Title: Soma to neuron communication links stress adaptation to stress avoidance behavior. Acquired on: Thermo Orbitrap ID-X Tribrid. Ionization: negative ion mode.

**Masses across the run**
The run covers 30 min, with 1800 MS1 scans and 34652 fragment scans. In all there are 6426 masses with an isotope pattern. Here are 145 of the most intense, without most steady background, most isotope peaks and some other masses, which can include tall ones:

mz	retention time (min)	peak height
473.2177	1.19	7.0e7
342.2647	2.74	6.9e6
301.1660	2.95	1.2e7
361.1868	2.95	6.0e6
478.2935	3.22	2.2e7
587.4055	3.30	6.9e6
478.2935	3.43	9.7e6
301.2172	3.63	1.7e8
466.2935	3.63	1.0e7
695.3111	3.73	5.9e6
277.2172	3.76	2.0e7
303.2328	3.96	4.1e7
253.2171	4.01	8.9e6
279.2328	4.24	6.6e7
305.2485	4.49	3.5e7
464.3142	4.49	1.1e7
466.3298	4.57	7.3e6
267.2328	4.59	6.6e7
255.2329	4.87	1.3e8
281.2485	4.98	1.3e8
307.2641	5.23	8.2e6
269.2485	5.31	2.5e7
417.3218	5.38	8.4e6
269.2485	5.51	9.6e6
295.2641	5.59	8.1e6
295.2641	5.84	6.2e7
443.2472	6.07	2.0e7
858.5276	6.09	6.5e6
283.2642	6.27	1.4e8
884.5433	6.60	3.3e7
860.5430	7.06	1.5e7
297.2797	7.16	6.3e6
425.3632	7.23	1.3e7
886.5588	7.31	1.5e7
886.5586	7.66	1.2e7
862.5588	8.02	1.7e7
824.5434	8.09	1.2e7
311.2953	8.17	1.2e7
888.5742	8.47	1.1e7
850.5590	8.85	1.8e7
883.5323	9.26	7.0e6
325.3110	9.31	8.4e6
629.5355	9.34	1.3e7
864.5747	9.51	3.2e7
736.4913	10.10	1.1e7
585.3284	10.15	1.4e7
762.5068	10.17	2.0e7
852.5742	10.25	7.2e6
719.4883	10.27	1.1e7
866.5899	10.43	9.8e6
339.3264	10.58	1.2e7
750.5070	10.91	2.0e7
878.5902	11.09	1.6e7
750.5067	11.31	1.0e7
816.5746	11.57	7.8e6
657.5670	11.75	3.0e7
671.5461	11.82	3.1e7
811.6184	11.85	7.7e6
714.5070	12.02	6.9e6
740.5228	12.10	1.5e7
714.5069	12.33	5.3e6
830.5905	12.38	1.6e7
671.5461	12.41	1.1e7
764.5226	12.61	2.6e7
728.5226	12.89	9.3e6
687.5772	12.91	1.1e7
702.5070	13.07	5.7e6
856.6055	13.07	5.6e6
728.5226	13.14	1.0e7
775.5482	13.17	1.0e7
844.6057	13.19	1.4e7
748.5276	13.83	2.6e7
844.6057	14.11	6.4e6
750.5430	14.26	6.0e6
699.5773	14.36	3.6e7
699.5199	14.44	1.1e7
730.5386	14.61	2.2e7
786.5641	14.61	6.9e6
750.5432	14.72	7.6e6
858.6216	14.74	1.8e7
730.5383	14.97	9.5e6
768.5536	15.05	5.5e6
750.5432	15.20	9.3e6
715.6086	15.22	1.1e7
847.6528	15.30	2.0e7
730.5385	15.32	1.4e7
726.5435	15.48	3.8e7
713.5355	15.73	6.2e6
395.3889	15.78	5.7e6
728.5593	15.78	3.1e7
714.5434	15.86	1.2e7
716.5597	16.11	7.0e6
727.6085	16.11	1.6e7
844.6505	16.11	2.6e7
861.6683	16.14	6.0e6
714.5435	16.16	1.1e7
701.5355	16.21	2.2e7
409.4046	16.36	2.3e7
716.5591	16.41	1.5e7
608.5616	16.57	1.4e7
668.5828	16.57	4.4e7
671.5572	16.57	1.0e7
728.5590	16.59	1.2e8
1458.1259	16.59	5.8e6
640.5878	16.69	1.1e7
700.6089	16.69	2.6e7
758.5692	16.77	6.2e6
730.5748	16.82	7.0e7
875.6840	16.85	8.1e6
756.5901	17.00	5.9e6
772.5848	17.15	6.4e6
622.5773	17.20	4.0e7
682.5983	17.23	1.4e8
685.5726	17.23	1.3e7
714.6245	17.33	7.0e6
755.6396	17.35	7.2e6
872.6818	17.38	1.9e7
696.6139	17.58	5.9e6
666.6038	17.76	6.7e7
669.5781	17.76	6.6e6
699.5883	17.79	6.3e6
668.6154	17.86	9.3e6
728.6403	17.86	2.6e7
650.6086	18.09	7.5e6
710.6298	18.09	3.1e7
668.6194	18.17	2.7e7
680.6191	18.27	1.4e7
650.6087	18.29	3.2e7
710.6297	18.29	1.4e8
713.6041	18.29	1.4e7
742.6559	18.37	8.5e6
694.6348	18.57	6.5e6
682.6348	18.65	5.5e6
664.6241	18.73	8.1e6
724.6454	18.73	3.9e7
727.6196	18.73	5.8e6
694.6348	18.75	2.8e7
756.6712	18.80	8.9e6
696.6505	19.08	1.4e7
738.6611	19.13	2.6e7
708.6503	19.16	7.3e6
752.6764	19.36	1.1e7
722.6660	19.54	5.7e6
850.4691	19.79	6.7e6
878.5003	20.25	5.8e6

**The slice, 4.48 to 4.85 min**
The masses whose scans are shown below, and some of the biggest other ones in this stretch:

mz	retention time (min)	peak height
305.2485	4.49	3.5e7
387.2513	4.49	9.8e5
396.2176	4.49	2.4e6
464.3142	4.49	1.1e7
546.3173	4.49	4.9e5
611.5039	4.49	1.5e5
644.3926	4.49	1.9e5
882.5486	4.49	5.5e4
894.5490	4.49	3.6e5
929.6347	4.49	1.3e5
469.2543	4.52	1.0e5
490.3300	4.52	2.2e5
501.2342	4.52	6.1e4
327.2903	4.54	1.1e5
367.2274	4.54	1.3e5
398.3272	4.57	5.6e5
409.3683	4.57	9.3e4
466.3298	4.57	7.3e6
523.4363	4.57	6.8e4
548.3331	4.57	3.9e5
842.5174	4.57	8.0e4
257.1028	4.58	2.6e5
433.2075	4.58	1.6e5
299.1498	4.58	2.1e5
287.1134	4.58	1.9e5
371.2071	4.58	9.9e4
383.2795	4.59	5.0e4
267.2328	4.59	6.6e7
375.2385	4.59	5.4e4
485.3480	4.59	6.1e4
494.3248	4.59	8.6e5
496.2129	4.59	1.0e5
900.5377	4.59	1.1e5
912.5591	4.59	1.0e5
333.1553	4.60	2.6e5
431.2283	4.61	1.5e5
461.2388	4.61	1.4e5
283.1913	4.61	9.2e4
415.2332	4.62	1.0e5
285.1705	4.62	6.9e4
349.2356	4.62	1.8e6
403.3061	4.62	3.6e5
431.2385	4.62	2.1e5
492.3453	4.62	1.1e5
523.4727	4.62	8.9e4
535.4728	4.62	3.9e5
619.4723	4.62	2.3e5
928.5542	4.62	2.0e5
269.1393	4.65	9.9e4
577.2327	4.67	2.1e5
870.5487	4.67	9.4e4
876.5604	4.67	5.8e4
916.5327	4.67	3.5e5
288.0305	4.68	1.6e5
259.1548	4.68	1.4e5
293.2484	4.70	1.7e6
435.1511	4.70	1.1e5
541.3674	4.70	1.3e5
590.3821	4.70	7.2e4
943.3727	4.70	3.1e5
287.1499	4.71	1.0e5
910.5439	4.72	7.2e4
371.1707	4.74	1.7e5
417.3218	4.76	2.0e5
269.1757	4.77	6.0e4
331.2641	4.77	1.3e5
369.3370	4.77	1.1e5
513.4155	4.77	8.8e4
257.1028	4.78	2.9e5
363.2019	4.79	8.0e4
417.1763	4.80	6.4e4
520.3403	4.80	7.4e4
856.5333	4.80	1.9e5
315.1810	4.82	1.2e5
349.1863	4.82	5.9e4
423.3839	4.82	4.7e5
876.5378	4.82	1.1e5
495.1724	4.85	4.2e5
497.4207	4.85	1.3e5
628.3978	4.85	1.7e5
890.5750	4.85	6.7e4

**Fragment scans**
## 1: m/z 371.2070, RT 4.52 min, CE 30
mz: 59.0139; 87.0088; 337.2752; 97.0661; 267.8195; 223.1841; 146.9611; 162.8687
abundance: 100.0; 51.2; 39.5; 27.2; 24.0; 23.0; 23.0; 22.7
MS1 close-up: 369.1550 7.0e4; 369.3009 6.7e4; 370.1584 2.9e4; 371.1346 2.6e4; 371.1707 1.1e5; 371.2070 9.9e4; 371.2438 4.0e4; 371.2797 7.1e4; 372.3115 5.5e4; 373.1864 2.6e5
Ion formula probably C19H31O7-. The spectrum may be mixed.
Fragment ions:
- 97.0661: C6H9O-
- 87.0088: C3H3O3-
- 59.0139: C2H3O2-

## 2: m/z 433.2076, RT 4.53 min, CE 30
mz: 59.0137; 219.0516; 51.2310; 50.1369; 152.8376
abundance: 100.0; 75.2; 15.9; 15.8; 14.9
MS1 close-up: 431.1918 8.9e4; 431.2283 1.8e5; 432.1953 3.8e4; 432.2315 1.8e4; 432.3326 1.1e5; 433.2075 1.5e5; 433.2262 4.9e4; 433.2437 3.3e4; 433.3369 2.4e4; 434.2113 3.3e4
Ion formula probably C20H33O10-.
Fragment ions:
- 219.0516: C8H11O7-
- 59.0137: C2H3O2-

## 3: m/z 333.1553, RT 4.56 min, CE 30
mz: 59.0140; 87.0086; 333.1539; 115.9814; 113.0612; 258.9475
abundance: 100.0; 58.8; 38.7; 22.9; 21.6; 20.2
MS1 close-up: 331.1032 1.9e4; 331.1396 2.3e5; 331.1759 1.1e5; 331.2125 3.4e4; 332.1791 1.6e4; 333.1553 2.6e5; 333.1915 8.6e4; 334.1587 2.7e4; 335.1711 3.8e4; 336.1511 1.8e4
Ion formula probably C15H25O8-.
Fragment ions:
- 333.1539: C15H25O8- (precursor)
- 113.0612: C6H9O2-
- 87.0086: C3H3O3-
- 59.0140: C2H3O2-

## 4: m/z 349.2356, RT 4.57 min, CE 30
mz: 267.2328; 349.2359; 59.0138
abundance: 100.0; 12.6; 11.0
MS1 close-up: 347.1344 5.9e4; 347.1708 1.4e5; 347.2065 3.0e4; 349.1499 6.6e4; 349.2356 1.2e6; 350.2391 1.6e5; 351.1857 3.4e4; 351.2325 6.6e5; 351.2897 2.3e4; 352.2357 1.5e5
The ion is C19H34NaO4-. This ion alone may not settle the call.
Fragment ions:
- 349.2359: C19H34NaO4- (precursor)
- 267.2328: C17H31O2- (C2H3NaO2 lost)
- 59.0138: C2H3O2-

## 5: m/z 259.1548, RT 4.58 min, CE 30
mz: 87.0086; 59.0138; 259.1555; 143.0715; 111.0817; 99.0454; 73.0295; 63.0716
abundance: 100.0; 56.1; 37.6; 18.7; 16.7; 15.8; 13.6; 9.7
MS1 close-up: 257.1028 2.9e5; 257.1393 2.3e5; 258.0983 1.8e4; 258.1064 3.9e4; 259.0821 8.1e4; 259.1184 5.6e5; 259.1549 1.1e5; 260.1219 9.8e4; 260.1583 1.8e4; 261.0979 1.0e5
The ion is C13H23O5-.
Fragment ions:
- 259.1555: C13H23O5- (precursor)
- 143.0715: C7H11O3-
- 111.0817: C7H11O-
- 99.0454: C5H7O2-
- 87.0086: C3H3O3-
- 73.0295: C3H5O2-
- 59.0138: C2H3O2-

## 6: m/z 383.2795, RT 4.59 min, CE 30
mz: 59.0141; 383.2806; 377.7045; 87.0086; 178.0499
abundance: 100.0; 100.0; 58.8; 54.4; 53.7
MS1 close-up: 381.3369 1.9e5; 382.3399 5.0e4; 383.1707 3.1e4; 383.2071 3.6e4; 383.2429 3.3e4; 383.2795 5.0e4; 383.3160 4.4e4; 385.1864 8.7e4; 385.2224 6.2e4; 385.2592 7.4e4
The ion is C22H39O5-.
Fragment ions:
- 383.2806: C22H39O5- (precursor)
- 87.0086: C3H3O3-
- 59.0141: C2H3O2-

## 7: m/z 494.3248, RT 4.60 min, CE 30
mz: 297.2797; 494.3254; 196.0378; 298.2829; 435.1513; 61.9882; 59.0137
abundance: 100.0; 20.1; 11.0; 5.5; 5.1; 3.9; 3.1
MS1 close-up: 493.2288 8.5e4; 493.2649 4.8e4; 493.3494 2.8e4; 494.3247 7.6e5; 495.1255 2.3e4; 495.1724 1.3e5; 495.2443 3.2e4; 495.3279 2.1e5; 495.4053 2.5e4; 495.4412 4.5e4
lysophosphatidylethanolamine; LPE 19:0; C24H50NO7P; [M-H]-.
Fragment ions:
- 494.3254: C24H49NO7P- (precursor)
- 297.2797: C19H37O2-
- 196.0378: C5H11NO5P-

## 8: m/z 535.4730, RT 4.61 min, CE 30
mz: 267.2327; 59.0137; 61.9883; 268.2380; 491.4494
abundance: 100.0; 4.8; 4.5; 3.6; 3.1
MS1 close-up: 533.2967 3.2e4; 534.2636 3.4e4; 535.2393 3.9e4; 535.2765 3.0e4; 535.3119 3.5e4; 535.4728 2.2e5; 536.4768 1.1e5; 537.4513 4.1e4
The ion is C34H63O4-.
Fragment ions:
- 267.2327: C17H31O2-
- 59.0137: C2H3O2-

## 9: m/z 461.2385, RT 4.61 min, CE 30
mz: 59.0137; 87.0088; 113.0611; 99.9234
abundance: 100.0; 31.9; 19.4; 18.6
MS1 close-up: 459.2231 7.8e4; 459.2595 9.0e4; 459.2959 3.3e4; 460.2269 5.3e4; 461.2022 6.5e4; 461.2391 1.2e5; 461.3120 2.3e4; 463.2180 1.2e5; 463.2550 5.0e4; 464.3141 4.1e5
The ion is C22H37O10-.
Fragment ions:
- 113.0611: C6H9O2-
- 87.0088: C3H3O3-
- 59.0137: C2H3O2-

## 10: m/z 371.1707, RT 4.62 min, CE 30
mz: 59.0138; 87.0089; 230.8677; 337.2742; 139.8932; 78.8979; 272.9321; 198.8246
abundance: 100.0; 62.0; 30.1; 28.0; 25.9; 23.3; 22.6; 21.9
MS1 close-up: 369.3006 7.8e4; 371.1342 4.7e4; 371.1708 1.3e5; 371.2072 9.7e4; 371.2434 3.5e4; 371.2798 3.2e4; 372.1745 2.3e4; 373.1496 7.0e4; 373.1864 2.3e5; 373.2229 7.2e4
Ion formula probably C18H27O8-. The spectrum may be mixed.
Fragment ions:
- 87.0089: C3H3O3-
- 59.0138: C2H3O2-

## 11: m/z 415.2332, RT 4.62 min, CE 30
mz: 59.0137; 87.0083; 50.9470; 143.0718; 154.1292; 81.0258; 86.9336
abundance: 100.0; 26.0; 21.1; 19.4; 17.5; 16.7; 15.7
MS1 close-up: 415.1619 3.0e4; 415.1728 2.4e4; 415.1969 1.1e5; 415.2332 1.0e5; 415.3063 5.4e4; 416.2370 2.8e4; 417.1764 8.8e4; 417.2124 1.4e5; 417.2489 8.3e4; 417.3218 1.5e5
The ion is C21H35O8-.
Fragment ions:
- 143.0718: C7H11O3-
- 87.0083: C3H3O3-
- 59.0137: C2H3O2-

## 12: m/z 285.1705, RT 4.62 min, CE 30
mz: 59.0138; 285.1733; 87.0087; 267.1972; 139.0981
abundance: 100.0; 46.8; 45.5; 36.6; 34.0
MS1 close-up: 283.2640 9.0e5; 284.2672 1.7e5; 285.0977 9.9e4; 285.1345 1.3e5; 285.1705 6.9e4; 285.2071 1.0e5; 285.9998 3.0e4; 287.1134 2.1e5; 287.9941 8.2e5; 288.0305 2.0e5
Ion formula probably C15H25O5-. The spectrum may be mixed.
Fragment ions:
- 285.1733: C15H25O5- (precursor)
- 87.0087: C3H3O3-
- 59.0138: C2H3O2-

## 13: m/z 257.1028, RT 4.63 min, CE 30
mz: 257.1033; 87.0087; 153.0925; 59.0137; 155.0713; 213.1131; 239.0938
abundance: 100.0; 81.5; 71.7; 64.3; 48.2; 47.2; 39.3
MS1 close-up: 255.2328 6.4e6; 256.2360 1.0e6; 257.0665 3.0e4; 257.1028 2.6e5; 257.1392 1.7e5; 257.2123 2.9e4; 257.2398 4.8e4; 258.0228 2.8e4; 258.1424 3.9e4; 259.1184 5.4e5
The ion is C12H17O6-.
Fragment ions:
- 257.1033: C12H17O6- (precursor)
- 213.1131: C11H17O4- (CO2 lost)
- 155.0713: C8H11O3-
- 153.0925: C9H13O2-
- 87.0087: C3H3O3-
- 59.0137: C2H3O2-

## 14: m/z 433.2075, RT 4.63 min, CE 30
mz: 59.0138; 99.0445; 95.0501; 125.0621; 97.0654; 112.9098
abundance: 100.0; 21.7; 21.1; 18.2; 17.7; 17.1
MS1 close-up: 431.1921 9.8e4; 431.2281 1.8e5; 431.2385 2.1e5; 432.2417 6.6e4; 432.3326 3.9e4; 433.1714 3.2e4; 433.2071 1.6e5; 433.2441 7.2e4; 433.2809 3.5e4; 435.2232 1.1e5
The ion is C20H33O10-. This scan alone may not settle the call.
Fragment ions:
- 99.0445: C5H7O2-
- 97.0654: C6H9O-
- 95.0501: C6H7O-
- 59.0138: C2H3O2-

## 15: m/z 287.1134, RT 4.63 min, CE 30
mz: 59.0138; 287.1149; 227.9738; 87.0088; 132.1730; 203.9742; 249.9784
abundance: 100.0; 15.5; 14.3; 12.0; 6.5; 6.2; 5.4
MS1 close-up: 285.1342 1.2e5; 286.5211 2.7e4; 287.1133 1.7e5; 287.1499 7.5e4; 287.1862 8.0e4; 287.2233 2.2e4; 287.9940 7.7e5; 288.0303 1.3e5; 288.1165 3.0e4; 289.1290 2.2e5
Ion formula probably C13H19O7-. The spectrum may be mixed.
Fragment ions:
- 287.1149: C13H19O7- (precursor)
- 87.0088: C3H3O3-
- 59.0138: C2H3O2-

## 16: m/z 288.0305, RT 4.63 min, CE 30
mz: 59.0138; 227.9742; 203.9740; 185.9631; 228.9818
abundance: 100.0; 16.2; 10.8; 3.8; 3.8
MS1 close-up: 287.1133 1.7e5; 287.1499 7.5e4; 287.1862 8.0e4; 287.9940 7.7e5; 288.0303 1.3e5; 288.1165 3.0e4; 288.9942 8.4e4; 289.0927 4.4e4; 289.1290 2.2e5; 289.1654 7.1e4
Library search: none. Ranked ion formulas (unconfirmed): C11H12Cl2N3O2- 0.66. The first would be C11H13Cl2N3O2 as [M-H]-. If C11H12Cl2N3O2-: fragment formulas: 227.9742 C8H4Cl2N3O-, 203.9740 C6H4Cl2N3O-, 59.0138 C2H3O2-. The spectrum may be mixed.

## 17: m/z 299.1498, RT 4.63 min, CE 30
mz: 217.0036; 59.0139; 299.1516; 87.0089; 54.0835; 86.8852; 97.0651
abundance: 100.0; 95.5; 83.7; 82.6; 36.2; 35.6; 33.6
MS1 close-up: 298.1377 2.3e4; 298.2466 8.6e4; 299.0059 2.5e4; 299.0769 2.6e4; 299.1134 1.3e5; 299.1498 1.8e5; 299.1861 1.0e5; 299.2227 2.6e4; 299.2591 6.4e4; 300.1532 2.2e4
Ion formula probably C15H23O6-. This ion alone may not settle the call. The spectrum may be mixed.
Fragment ions:
- 299.1516: C15H23O6- (precursor)
- 97.0651: C6H9O-
- 87.0089: C3H3O3-
- 59.0139: C2H3O2-

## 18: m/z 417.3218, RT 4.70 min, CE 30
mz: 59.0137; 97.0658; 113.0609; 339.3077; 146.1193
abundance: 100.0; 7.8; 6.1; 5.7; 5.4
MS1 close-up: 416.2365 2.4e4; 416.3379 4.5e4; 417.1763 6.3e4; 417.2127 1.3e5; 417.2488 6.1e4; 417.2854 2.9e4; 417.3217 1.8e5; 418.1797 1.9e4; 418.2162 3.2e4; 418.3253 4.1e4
Ion formula probably C23H45O6-. The spectrum may be mixed.
Fragment ions:
- 113.0609: C6H9O2-
- 97.0658: C6H9O-
- 59.0137: C2H3O2-

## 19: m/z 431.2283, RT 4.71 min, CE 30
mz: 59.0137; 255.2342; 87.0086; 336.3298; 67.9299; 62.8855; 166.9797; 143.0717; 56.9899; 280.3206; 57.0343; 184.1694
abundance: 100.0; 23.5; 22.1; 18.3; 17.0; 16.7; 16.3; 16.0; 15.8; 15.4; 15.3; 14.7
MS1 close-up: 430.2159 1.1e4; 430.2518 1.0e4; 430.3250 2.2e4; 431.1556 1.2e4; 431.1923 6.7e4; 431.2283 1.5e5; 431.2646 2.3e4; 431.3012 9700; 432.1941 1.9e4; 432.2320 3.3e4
Ion formula probably C21H35O9-.
Fragment ions:
- 143.0717: C7H11O3-
- 87.0086: C3H3O3-
- 59.0137: C2H3O2-
- 57.0343: C3H5O-

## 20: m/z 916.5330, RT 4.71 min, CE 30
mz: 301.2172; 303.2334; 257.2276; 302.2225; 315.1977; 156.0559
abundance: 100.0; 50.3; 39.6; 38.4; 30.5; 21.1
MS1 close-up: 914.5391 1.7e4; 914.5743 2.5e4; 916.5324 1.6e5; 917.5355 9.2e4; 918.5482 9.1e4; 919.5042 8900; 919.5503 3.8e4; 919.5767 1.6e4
A weak lead: PS 42:9, C48H76NO10P, [M+CH3COO]-.
Fragment ions:
- 303.2334: C20H31O2-
- 301.2172: C20H29O2-
- 257.2276: C19H29-

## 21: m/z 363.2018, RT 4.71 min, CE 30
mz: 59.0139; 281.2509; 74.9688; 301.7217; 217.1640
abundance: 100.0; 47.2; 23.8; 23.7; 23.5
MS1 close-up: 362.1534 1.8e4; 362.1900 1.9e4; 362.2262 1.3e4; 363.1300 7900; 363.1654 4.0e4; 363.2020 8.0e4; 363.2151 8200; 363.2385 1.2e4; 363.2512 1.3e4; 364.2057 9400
The ion is C17H31O8-. This scan alone may not settle the call. The spectrum may be mixed.

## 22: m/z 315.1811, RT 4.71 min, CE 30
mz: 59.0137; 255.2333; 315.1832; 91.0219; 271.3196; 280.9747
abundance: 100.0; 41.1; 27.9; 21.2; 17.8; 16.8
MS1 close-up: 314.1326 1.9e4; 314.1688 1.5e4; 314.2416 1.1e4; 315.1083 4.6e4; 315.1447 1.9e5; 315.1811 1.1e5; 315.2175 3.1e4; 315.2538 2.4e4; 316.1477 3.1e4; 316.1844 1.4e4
Ion formula probably C16H27O6-. This ion alone may not settle the call. The spectrum may be mixed.
Fragment ions:
- 315.1832: C16H27O6- (precursor)
- 59.0137: C2H3O2-

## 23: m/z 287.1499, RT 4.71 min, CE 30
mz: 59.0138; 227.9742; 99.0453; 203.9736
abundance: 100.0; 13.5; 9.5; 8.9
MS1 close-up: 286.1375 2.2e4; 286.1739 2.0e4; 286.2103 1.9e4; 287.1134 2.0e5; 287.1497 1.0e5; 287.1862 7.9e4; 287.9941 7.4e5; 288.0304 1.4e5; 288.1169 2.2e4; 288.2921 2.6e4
Ion formula probably C14H23O6-. The spectrum may be mixed.
Fragment ions:
- 99.0453: C5H7O2-
- 59.0138: C2H3O2-

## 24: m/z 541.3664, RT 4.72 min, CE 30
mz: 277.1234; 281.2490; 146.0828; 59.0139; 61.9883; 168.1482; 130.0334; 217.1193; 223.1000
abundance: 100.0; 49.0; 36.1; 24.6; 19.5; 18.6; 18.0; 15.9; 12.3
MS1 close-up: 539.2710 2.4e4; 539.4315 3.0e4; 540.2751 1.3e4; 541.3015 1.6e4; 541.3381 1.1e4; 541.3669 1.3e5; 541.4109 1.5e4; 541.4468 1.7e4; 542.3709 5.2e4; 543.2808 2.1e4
The ion is C29H53N2O5S-.
Fragment ions:
- 281.2490: C18H33O2-
- 217.1193: C9H17N2O4-
- 146.0828: C6H12NO3-
- 130.0334: C5H8NOS-
- 59.0139: C2H3O2-

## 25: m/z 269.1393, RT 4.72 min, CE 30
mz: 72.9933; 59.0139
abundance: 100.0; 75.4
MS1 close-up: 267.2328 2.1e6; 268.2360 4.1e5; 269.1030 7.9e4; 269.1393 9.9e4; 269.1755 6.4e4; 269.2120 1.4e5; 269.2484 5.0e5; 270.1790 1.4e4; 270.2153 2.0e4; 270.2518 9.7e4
Ion formula probably C14H21O5-. This scan alone may not settle the call. The spectrum may be mixed.
Fragment ions:
- 72.9933: C2HO3-
- 59.0139: C2H3O2-

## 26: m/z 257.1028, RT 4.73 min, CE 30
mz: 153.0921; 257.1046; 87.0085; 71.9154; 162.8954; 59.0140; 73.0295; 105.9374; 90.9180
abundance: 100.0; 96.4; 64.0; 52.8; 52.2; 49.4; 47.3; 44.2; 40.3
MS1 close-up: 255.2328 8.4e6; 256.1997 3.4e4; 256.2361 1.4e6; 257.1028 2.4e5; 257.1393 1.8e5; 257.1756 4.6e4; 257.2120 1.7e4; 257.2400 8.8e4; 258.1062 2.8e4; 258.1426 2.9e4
Ion formula probably C12H17O6-. The spectrum may be mixed.
Fragment ions:
- 257.1046: C12H17O6- (precursor)
- 153.0921: C9H13O2-
- 87.0085: C3H3O3-
- 73.0295: C3H5O2-
- 59.0140: C2H3O2-

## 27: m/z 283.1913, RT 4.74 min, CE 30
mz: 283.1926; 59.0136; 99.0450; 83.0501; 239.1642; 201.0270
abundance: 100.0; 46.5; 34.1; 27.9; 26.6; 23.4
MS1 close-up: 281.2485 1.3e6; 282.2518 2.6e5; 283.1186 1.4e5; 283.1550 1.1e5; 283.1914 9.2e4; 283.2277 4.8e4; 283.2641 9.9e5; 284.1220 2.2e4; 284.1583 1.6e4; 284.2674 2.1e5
The ion is C16H27O4-.
Fragment ions:
- 283.1926: C16H27O4- (precursor)
- 239.1642: C14H23O3- (C2H4O lost)
- 99.0450: C5H7O2-
- 83.0501: C5H7O-
- 59.0136: C2H3O2-

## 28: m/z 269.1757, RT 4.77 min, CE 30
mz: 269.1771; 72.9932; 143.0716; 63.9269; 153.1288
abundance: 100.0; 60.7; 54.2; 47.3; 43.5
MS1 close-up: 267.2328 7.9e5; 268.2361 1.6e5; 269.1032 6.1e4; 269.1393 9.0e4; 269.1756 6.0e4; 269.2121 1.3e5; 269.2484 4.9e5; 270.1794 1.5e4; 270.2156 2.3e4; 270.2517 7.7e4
The ion is C15H25O4-.
Fragment ions:
- 269.1771: C15H25O4- (precursor)
- 153.1288: C10H17O-
- 143.0716: C7H11O3-
- 72.9932: C2HO3-

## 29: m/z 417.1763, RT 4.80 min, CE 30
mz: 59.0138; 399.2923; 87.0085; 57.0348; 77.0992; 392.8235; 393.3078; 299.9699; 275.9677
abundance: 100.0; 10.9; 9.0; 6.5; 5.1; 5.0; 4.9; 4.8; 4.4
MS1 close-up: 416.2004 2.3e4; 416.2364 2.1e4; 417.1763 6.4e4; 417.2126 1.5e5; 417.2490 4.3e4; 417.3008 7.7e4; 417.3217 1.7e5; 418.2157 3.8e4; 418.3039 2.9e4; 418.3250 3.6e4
The ion is C19H29O10-.
Fragment ions:
- 87.0085: C3H3O3-
- 59.0138: C2H3O2-
- 57.0348: C3H5O-

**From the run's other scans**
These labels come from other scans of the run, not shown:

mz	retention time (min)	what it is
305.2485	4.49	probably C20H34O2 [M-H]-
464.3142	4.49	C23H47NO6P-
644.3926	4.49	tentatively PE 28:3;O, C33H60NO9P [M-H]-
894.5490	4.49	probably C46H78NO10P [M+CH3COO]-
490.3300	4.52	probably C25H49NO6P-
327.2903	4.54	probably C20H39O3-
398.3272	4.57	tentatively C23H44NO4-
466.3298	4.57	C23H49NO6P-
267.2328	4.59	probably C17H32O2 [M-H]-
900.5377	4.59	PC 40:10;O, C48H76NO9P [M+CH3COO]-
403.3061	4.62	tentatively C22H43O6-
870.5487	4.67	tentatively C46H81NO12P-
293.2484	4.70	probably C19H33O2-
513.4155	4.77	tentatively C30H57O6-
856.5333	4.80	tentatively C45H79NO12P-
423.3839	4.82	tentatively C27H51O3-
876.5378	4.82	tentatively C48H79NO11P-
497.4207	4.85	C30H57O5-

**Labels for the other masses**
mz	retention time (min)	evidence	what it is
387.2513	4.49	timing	probably [M-H+CH3COONa]- of the molecule that gives 305.2485 (C20H34O2)
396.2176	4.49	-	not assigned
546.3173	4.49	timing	probably [M-H+CH3COONa]- of the molecule that gives 464.3142 (C23H48NO6P)
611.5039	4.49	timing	probably [2M-H]- of the molecule that gives 305.2485 (C20H34O2)
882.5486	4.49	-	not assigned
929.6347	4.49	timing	probably [2M-H]- of the molecule that gives 464.3142 (C23H48NO6P)
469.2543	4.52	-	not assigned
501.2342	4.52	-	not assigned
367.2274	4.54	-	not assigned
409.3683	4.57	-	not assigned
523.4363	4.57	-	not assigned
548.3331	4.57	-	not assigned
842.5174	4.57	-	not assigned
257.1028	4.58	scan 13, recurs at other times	C12H17O6- (perhaps background, or a peak's tail)
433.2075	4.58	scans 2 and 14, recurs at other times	tentatively C20H33O10- (perhaps background, or a peak's tail)
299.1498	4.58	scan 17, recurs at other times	tentatively C15H23O6- (the spectrum may be mixed) (perhaps background, or a peak's tail)
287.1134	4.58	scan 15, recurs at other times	tentatively C13H19O7- (the spectrum may be mixed) (perhaps background, or a peak's tail)
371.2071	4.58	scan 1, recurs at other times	tentatively C19H31O7- (the spectrum may be mixed) (perhaps background, or a peak's tail)
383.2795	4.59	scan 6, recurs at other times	C22H39O5- (perhaps background, or a peak's tail)
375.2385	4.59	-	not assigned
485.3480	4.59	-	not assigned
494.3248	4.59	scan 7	LPE 19:0, C24H50NO7P [M-H]-
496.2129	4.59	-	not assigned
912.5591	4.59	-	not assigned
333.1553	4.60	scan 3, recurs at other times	tentatively C15H25O8- (perhaps background, or a peak's tail)
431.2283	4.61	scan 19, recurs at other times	tentatively C21H35O9- (perhaps background, or a peak's tail)
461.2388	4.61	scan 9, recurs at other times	C22H37O10- (perhaps background, or a peak's tail)
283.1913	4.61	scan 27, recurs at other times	C16H27O4- (perhaps background, or a peak's tail)
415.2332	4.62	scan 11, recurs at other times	C21H35O8- (perhaps background, or a peak's tail)
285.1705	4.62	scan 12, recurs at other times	tentatively C15H25O5- (the spectrum may be mixed) (perhaps background, or a peak's tail)
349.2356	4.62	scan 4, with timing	probably [M-H+CH3COONa]- of the molecule that gives 267.2328 (C17H32O2)
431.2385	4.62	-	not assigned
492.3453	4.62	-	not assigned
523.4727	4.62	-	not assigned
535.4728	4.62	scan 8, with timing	probably [2M-H]- of the molecule that gives 267.2328 (C17H32O2)
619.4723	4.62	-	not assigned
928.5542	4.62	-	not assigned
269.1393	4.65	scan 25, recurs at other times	tentatively C14H21O5- (the spectrum may be mixed) (perhaps background, or a peak's tail)
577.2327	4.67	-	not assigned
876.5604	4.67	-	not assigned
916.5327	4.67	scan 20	tentatively PS 42:9, C48H76NO10P [M+CH3COO]-
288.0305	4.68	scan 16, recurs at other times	not assigned (perhaps background, or a peak's tail)
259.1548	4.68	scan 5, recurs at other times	C13H23O5- (perhaps background, or a peak's tail)
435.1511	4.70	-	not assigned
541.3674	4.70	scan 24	C29H53N2O5S-
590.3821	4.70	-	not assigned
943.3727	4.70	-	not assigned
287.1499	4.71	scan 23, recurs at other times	tentatively C14H23O6- (the spectrum may be mixed) (perhaps background, or a peak's tail)
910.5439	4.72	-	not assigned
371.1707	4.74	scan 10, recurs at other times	tentatively C18H27O8- (the spectrum may be mixed) (perhaps background, or a peak's tail)
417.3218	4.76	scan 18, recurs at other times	tentatively C23H45O6- (the spectrum may be mixed) (perhaps background, or a peak's tail)
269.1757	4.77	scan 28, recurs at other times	C15H25O4- (perhaps background, or a peak's tail)
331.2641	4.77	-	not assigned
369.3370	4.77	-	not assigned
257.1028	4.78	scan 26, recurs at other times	tentatively C12H17O6- (the spectrum may be mixed) (perhaps background, or a peak's tail)
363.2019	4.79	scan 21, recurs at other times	probably C17H31O8- (the spectrum may be mixed) (perhaps background, or a peak's tail)
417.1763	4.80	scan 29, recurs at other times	C19H29O10- (perhaps background, or a peak's tail)
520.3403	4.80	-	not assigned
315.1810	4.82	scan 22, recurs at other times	tentatively C16H27O6- (the spectrum may be mixed) (perhaps background, or a peak's tail)
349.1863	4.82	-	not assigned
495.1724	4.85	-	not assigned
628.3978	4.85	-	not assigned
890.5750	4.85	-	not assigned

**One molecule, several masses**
- At 4.49 min, 3 masses probably come from one molecule, C20H34O2: 305.2485 [M-H]-, 387.2513 [M-H+CH3COONa]- and 611.5039 [2M-H]-.
- At 4.49 min, 3 masses probably come from one molecule, C23H48NO6P: 464.3142 [M-H]-, 546.3173 [M-H+CH3COONa]- and 929.6347 [2M-H]-.
- At 4.59 min, 3 masses probably come from one molecule, C17H32O2: 267.2328 [M-H]-, 349.2356 [M-H+CH3COONa]- and 535.4728 [2M-H]-.